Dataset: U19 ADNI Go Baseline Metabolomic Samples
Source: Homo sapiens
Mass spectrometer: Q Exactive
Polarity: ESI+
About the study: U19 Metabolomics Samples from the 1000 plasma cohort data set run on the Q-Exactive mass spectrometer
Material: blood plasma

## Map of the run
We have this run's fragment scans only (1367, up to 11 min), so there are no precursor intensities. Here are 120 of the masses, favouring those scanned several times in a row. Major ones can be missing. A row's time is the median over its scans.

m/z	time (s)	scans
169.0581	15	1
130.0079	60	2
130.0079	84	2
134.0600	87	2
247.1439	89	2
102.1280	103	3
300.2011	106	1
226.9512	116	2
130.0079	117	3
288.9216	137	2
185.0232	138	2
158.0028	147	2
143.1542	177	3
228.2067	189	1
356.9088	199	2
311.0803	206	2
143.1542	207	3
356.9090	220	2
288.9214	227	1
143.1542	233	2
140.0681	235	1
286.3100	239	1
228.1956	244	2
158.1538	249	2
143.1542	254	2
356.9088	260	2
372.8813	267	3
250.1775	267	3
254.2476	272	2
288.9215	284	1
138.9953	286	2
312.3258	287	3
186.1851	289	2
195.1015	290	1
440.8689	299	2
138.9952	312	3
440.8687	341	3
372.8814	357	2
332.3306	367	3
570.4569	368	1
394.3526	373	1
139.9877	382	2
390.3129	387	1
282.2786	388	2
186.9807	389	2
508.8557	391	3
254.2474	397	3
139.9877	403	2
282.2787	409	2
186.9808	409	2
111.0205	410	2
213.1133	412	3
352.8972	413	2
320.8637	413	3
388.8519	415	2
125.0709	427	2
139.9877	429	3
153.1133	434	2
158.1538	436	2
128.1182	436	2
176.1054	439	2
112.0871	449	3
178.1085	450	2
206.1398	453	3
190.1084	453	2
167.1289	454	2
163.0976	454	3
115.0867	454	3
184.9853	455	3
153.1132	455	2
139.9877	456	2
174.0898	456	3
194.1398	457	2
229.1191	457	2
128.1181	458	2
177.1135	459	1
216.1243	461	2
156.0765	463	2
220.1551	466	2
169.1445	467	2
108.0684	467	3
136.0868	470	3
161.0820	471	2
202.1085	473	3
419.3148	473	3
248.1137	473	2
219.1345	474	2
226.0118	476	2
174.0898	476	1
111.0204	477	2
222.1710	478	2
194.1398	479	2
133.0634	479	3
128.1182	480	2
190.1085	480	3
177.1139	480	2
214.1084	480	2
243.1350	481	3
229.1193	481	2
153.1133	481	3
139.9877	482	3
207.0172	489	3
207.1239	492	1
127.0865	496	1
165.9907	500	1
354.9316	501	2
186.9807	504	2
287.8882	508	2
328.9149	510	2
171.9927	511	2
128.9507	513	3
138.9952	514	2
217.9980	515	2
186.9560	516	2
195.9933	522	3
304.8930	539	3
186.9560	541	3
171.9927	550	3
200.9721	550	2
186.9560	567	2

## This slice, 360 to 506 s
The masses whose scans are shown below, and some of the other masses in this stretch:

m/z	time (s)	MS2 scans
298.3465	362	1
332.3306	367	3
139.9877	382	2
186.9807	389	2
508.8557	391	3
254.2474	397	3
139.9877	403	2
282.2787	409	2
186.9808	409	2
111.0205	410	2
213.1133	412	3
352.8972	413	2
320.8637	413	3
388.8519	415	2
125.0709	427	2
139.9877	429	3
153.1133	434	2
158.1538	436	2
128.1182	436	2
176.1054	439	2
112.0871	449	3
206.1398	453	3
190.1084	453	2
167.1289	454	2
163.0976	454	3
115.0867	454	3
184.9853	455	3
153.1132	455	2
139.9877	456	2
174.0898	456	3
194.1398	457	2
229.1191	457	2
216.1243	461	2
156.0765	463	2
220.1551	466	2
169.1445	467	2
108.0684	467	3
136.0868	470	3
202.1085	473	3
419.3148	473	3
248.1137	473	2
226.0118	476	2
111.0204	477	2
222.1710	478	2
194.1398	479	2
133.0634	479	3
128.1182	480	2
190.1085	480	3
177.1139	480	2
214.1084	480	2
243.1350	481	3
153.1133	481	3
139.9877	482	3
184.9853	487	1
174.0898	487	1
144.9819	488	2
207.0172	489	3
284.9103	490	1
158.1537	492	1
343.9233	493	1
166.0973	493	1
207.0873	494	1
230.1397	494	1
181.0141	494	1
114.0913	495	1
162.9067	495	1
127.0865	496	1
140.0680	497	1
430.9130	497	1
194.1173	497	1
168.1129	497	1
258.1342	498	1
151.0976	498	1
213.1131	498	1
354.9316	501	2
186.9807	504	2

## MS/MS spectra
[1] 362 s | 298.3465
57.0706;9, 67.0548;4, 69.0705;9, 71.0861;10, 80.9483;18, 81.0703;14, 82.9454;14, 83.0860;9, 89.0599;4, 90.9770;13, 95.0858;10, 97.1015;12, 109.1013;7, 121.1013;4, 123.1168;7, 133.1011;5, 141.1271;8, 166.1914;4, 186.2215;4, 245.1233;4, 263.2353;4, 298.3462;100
Ion formula probably C20H44N+.

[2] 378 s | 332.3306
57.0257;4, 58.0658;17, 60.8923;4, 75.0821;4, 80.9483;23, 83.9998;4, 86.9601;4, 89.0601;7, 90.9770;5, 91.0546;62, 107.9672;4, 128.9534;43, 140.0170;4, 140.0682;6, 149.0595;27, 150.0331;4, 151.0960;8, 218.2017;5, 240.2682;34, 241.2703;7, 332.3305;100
Benzyl-dimethyl-tetradecylammonium, CCCCCCCCCCCCCC[N+](C)(C)Cc1ccccc1 or a close isomer (C23H42N, [M]+).

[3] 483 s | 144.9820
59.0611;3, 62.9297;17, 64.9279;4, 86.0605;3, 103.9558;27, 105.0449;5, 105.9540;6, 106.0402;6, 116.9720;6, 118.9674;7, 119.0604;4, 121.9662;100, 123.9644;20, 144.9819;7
Likely inorganic or metal-containing ion.

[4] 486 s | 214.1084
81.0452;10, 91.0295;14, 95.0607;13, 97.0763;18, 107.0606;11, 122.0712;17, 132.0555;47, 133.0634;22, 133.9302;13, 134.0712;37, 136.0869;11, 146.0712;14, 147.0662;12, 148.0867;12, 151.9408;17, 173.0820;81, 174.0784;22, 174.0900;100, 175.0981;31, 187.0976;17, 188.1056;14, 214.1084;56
Composition C11H12N5+; not identified further. A better scan would help confirm this.
Peak assignments: 81.0452 C4H5N2+ (C7H7N3 lost) | 91.0295 C5H3N2+ (C6H9N3 lost) | 95.0607 C5H7N2+ (C6H5N3 lost) | 97.0763 C5H9N2+ (C6H3N3 lost) | 107.0606 C6H7N2+ (C5H5N3 lost) | 122.0712 C6H8N3+ (C5H4N2 lost) | 132.0555 C7H6N3+ (C4H6N2 lost) | 133.0634 C7H7N3+• | 134.0712 C7H8N3+ (C4H4N2 lost) | 136.0869 C7H10N3+ (C4H2N2 lost) | 146.0712 C8H8N3+ (C3H4N2 lost) | 147.0662 C7H7N4+ (C4H5N lost) | 148.0867 C8H10N3+ (C3H2N2 lost) | 173.0820 C9H9N4+ (C2H3N lost) | 174.0784 C8H8N5+ (C3H4 lost) | 174.0900 C9H10N4+• | 175.0981 C9H11N4+ (C2HN lost) | 187.0976 C10H11N4+ (HCN lost) | 188.1056 C10H12N4+• | 214.1084 C11H12N5+ precursor

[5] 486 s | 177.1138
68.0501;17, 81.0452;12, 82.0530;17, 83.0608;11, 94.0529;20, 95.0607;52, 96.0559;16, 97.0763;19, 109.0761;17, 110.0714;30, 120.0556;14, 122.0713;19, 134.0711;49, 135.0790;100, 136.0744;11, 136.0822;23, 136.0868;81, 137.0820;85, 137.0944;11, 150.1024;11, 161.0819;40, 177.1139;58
Ion formula probably C9H13N4+. A better scan would help confirm this.
Peak assignments: 68.0501 C4H6N+ (C5H7N3 lost) | 81.0452 C4H5N2+ (C5H8N2 lost) | 83.0608 C4H7N2+ (C5H6N2 lost) | 94.0529 C5H6N2+• | 95.0607 C5H7N2+ (C4H6N2 lost) | 96.0559 C4H6N3+ (C5H7N lost) | 97.0763 C5H9N2+ (C4H4N2 lost) | 109.0761 C6H9N2+ (C3H4N2 lost) | 110.0714 C5H8N3+ (C4H5N lost) | 120.0556 C6H6N3+ (C3H7N lost) | 122.0713 C6H8N3+ (C3H5N lost) | 134.0711 C7H8N3+ (C2H5N lost) | 135.0790 C7H9N3+• | 136.0868 C7H10N3+ (C2H3N lost) | 137.0820 C6H9N4+ (C3H4 lost) | 137.0944 C7H11N3+• | 150.1024 C8H12N3+ (HCN lost) | 161.0819 C8H9N4+ (CH4 lost) | 177.1139 C9H13N4+ precursor

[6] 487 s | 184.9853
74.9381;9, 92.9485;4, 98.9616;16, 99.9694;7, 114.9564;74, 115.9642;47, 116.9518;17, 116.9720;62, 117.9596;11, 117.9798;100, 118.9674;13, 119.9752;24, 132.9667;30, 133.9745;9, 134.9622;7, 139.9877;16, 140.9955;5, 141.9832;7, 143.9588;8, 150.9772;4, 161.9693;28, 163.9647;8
Likely inorganic or metal-containing ion.

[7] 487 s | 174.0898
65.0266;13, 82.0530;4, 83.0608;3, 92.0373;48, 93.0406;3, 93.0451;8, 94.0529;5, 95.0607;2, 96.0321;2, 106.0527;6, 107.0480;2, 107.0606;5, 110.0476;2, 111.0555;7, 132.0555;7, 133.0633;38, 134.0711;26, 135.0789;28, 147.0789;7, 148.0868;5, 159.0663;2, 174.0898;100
Mass differences fit HCN to 147.0789. Fragments with one fitting formula: 134.0711 C7H8N3+, 132.0555 C7H6N3+, 107.0606 C6H7N2+, 83.0608 C4H7N2+.

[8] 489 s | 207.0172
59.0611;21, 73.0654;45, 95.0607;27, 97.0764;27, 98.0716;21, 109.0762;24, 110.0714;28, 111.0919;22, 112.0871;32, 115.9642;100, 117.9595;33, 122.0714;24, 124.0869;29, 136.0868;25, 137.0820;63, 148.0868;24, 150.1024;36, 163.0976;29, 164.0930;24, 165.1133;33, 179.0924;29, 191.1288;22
Likely inorganic or metal-containing ion. A better scan would help confirm this.

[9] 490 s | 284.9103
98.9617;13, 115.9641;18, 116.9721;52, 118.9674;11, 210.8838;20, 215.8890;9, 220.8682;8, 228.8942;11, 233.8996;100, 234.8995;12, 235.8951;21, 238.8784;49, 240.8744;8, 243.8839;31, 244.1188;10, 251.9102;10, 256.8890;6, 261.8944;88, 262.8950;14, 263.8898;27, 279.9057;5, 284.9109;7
Likely inorganic or metal-containing ion.

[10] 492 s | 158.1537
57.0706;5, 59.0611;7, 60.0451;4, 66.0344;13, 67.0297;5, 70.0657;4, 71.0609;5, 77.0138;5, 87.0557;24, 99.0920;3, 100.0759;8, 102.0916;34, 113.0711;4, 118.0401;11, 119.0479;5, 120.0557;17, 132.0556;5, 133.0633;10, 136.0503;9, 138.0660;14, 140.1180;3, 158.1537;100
Ion C9H20NO+, likely [M+H]+ of C9H19NO; structure open.

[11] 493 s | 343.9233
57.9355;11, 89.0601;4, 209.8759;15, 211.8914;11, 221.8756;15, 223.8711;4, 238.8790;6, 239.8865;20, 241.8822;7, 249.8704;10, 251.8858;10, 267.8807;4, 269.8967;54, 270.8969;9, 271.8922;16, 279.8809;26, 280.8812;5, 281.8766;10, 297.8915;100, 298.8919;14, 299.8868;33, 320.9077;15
Likely inorganic or metal-containing ion.

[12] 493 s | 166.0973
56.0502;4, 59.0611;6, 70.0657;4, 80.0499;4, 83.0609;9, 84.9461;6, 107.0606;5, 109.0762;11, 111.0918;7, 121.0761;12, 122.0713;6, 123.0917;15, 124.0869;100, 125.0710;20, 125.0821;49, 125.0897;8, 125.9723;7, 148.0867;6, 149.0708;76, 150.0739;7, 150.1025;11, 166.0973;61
Ion C8H12N3O+, likely [M+H]+ of C8H11N3O; structure open.
Peak assignments: 56.0502 C3H6N+ (C5H6N2O lost) | 59.0611 C2H7N2+ (C6H5NO lost) | 70.0657 C4H8N+ (C4H4N2O lost) | 80.0499 C5H6N+ (C3H6N2O lost) | 83.0609 C4H7N2+ (C4H5NO lost) | 107.0606 C6H7N2+ (C2H5NO lost) | 109.0762 C6H9N2+ (C2H3NO lost) | 111.0918 C6H11N2+ (C2HNO lost) | 121.0761 C7H9N2+ (CH3NO lost) | 122.0713 C6H8N3+ (C2H4O lost) | 123.0917 C7H11N2+ (HNCO lost) | 124.0869 C6H10N3+ (C2H2O lost) | 125.0710 C6H9N2O+ (C2H3N lost) | 148.0867 C8H10N3+ (H2O lost) | 149.0708 C8H9N2O+ (NH3 lost) | 166.0973 C8H12N3O+ precursor

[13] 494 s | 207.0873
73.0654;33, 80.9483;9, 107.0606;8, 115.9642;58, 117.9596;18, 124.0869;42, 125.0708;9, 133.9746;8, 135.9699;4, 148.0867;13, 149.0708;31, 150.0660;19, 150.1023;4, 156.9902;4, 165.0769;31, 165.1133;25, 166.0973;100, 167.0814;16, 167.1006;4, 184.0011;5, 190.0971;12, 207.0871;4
Mass differences fit C2H2O to 165.0769. Fragments with one fitting formula: 148.0867 C8H10N3+, 125.0708 C6H9N2O+, 124.0869 C6H10N3+, 107.0606 C6H7N2+.

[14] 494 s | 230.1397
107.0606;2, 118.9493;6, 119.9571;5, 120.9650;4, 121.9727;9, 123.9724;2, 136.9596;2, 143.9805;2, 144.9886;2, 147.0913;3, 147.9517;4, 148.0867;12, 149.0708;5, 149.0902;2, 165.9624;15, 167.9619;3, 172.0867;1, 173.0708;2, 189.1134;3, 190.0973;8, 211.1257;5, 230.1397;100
Composition C12H16N5+; not identified further. A better scan would help confirm this.

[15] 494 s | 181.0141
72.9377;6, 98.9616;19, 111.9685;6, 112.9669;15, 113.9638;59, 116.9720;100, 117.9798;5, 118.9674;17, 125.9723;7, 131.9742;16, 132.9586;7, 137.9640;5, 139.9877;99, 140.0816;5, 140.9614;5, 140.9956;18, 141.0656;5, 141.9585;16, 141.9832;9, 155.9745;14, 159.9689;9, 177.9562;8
Likely inorganic or metal-containing ion.

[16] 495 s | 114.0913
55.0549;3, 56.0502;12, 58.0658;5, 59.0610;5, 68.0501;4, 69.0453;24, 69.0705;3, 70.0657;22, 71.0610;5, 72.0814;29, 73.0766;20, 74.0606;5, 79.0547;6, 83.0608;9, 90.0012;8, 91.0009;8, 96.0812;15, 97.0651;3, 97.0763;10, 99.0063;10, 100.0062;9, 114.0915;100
Ion C6H12NO+, likely [M+H]+ of C6H11NO; structure open.
Peak assignments: 55.0549 C4H7+ (C2H5NO lost) | 56.0502 C3H6N+ (C3H6O lost) | 58.0658 C3H8N+ (C3H4O lost) | 68.0501 C4H6N+ (C2H6O lost) | 69.0705 C5H9+ (CH3NO lost) | 70.0657 C4H8N+ (C2H4O lost) | 72.0814 C4H10N+ (C2H2O lost) | 74.0606 C3H8NO+ (C3H4 lost) | 79.0547 C6H7+ (H2O + NH3 lost) | 96.0812 C6H10N+ (H2O lost) | 97.0651 C6H9O+ (NH3 lost) | 114.0915 C6H12NO+ precursor

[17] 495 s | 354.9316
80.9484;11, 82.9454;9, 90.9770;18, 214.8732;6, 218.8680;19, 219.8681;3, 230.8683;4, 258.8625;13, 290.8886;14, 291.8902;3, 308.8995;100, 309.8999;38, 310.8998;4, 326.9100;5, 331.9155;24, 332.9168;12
Likely inorganic or metal-containing ion.

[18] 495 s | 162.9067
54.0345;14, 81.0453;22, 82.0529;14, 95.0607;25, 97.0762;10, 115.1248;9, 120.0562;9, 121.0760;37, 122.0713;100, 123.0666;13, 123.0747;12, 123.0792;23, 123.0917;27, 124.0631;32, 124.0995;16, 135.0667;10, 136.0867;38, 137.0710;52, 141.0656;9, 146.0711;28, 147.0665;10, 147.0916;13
Likely inorganic or metal-containing ion. A better scan would help confirm this.

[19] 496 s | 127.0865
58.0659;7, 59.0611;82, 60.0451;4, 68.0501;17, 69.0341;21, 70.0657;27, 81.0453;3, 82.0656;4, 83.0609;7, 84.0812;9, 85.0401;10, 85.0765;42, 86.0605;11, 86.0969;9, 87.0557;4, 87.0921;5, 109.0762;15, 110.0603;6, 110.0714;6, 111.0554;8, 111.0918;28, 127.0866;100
Ion C6H11N2O+, likely [M+H]+ of C6H10N2O; structure open.
Peak assignments: 58.0659 C3H8N+ (C3H3NO lost) | 59.0611 C2H7N2+ (C4H4O lost) | 60.0451 C2H6NO+ (C4H5N lost) | 68.0501 C4H6N+ (C2H5NO lost) | 69.0341 C4H5O+ (C2H6N2 lost) | 70.0657 C4H8N+ (C2H3NO lost) | 81.0453 C4H5N2+ (C2H6O lost) | 82.0656 C5H8N+ (CH3NO lost) | 83.0609 C4H7N2+ (C2H4O lost) | 84.0812 C5H10N+ (HNCO lost) | 85.0401 C3H5N2O+ (C3H6 lost) | 85.0765 C4H9N2+ (C2H2O lost) | 86.0605 C4H8NO+ (C2H3N lost) | 87.0557 C3H7N2O+ (C3H4 lost) | 109.0762 C6H9N2+ (H2O lost) | 110.0603 C6H8NO+ (NH3 lost) | 111.0554 C5H7N2O+ (CH4 lost) | 127.0866 C6H11N2O+ precursor

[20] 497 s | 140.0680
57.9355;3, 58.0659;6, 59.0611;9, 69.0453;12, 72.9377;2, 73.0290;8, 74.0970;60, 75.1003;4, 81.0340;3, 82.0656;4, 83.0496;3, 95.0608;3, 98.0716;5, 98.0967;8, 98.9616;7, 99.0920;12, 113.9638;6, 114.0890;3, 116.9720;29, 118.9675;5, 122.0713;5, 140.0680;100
Fragments with one fitting formula: 98.0716 C4H8N3+.

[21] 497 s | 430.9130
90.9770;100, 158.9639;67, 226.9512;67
Likely salt cluster ion.

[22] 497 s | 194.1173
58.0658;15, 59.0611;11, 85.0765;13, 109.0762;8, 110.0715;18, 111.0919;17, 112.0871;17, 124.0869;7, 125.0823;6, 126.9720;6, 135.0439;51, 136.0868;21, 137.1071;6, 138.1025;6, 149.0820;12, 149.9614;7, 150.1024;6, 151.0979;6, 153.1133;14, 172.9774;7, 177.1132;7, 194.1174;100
Composition C11H16NO2+; not identified further.

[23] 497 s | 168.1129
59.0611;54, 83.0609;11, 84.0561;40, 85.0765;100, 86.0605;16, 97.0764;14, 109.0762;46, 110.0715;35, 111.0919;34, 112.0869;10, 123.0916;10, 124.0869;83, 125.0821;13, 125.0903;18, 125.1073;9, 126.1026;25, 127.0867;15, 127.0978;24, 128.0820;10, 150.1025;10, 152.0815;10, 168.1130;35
Ion C8H14N3O+, likely [M+H]+ of C8H13N3O; structure open.
Peak assignments: 59.0611 C2H7N2+ (C6H7NO lost) | 83.0609 C4H7N2+ (C4H7NO lost) | 84.0561 C3H6N3+ (C5H8O lost) | 85.0765 C4H9N2+ (C4H5NO lost) | 86.0605 C4H8NO+ (C4H6N2 lost) | 97.0764 C5H9N2+ (C3H5NO lost) | 109.0762 C6H9N2+ (C2H5NO lost) | 110.0715 C5H8N3+ (C3H6O lost) | 111.0919 C6H11N2+ (C2H3NO lost) | 112.0869 C5H10N3+ (C3H4O lost) | 123.0916 C7H11N2+ (CH3NO lost) | 124.0869 C6H10N3+ (C2H4O lost) | 125.1073 C7H13N2+ (HNCO lost) | 126.1026 C6H12N3+ (C2H2O lost) | 127.0867 C6H11N2O+ (C2H3N lost) | 128.0820 C5H10N3O+ (C3H4 lost) | 150.1025 C8H12N3+ (H2O lost) | 152.0815 C7H10N3O+ (CH4 lost) | 168.1130 C8H14N3O+ precursor

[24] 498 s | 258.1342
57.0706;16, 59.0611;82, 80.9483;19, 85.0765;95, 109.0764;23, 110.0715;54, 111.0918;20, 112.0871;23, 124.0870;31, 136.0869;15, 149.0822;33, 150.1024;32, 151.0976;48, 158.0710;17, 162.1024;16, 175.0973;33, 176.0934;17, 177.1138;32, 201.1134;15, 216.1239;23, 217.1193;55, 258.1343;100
Mass differences fit C2H2O to 216.1239. Fragments with one fitting formula: 162.1024 C9H12N3+, 158.0710 C9H8N3+, 151.0976 C7H11N4+, 150.1024 C8H12N3+, 149.0822 C7H9N4+, 136.0869 C7H10N3+, 124.0870 C6H10N3+, 112.0871 C5H10N3+, 111.0918 C6H11N2+, 110.0715 C5H8N3+, 109.0764 C6H9N2+, 85.0765 C4H9N2+.

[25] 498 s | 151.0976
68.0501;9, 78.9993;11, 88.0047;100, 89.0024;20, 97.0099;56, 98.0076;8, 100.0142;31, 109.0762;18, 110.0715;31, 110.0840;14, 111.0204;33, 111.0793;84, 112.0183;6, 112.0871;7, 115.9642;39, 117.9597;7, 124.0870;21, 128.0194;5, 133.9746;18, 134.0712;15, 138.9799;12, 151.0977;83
Composition C7H11N4+; not identified further. A better scan would help confirm this.

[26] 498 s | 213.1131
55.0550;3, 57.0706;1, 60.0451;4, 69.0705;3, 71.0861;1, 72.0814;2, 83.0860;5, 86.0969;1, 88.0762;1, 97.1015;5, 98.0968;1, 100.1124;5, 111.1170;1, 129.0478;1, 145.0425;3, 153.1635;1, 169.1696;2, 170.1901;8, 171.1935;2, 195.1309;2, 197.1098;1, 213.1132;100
Ion formula probably C12H13N4+. Another ion of the same compound would help confirm this.

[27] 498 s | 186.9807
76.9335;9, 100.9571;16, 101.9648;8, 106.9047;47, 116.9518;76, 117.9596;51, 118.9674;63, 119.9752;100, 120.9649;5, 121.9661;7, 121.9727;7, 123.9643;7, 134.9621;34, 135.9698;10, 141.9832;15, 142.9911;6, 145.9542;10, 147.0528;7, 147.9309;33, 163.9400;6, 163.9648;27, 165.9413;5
Likely inorganic or metal-containing ion.

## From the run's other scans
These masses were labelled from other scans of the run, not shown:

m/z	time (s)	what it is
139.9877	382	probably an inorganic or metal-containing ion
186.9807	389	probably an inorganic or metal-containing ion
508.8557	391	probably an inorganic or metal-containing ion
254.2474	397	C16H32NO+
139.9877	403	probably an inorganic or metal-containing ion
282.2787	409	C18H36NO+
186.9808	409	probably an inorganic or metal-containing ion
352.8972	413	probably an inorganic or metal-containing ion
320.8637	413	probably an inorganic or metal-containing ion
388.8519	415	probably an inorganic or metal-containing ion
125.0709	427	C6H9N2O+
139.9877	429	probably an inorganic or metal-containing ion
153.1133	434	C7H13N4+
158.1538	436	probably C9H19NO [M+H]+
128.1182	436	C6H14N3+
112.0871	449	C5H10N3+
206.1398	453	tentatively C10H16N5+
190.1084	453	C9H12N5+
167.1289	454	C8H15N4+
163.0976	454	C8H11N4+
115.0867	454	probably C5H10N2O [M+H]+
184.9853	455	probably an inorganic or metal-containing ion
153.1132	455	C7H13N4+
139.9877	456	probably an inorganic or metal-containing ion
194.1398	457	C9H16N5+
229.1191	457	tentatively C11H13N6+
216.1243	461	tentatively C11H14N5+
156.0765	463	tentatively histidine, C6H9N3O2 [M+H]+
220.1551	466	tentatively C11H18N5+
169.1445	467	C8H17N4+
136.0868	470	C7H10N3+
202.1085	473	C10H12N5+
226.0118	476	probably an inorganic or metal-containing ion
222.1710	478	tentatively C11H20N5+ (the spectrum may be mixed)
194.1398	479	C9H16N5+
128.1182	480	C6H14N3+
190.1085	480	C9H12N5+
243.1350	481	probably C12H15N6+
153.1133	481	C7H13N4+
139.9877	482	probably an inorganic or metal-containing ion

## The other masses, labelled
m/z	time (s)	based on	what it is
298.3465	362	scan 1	tentatively C20H44N+
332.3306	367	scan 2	likely Benzyl-dimethyl-tetradecylammonium or an isomer, C23H42N [M]+, usually a lab contaminant
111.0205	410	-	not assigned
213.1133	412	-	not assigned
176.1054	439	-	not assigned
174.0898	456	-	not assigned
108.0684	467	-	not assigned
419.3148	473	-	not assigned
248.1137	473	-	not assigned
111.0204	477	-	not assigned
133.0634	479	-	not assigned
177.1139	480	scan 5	tentatively C9H13N4+
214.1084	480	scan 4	probably C11H12N5+
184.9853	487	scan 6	probably an inorganic or metal-containing ion
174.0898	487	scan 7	not assigned
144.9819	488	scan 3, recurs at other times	probably an inorganic or metal-containing ion (perhaps background, or a peak's tail)
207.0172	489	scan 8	probably an inorganic or metal-containing ion
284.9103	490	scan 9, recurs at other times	probably an inorganic or metal-containing ion (perhaps background, or a peak's tail)
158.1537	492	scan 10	probably C9H19NO [M+H]+
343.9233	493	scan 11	probably an inorganic or metal-containing ion
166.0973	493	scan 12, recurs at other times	probably C8H11N3O [M+H]+ (perhaps background, or a peak's tail)
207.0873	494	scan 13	not assigned
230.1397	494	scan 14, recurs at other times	probably C12H16N5+ (perhaps background, or a peak's tail)
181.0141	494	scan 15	probably an inorganic or metal-containing ion
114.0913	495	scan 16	probably C6H11NO [M+H]+
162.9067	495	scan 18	probably an inorganic or metal-containing ion
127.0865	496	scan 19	probably C6H10N2O [M+H]+
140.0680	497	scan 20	not assigned
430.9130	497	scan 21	probably a salt cluster ion
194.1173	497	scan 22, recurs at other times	probably C11H16NO2+ (perhaps background, or a peak's tail)
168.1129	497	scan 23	probably C8H13N3O [M+H]+
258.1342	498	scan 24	not assigned
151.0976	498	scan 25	probably C7H11N4+
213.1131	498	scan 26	tentatively C12H13N4+
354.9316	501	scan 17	probably an inorganic or metal-containing ion
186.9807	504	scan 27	probably an inorganic or metal-containing ion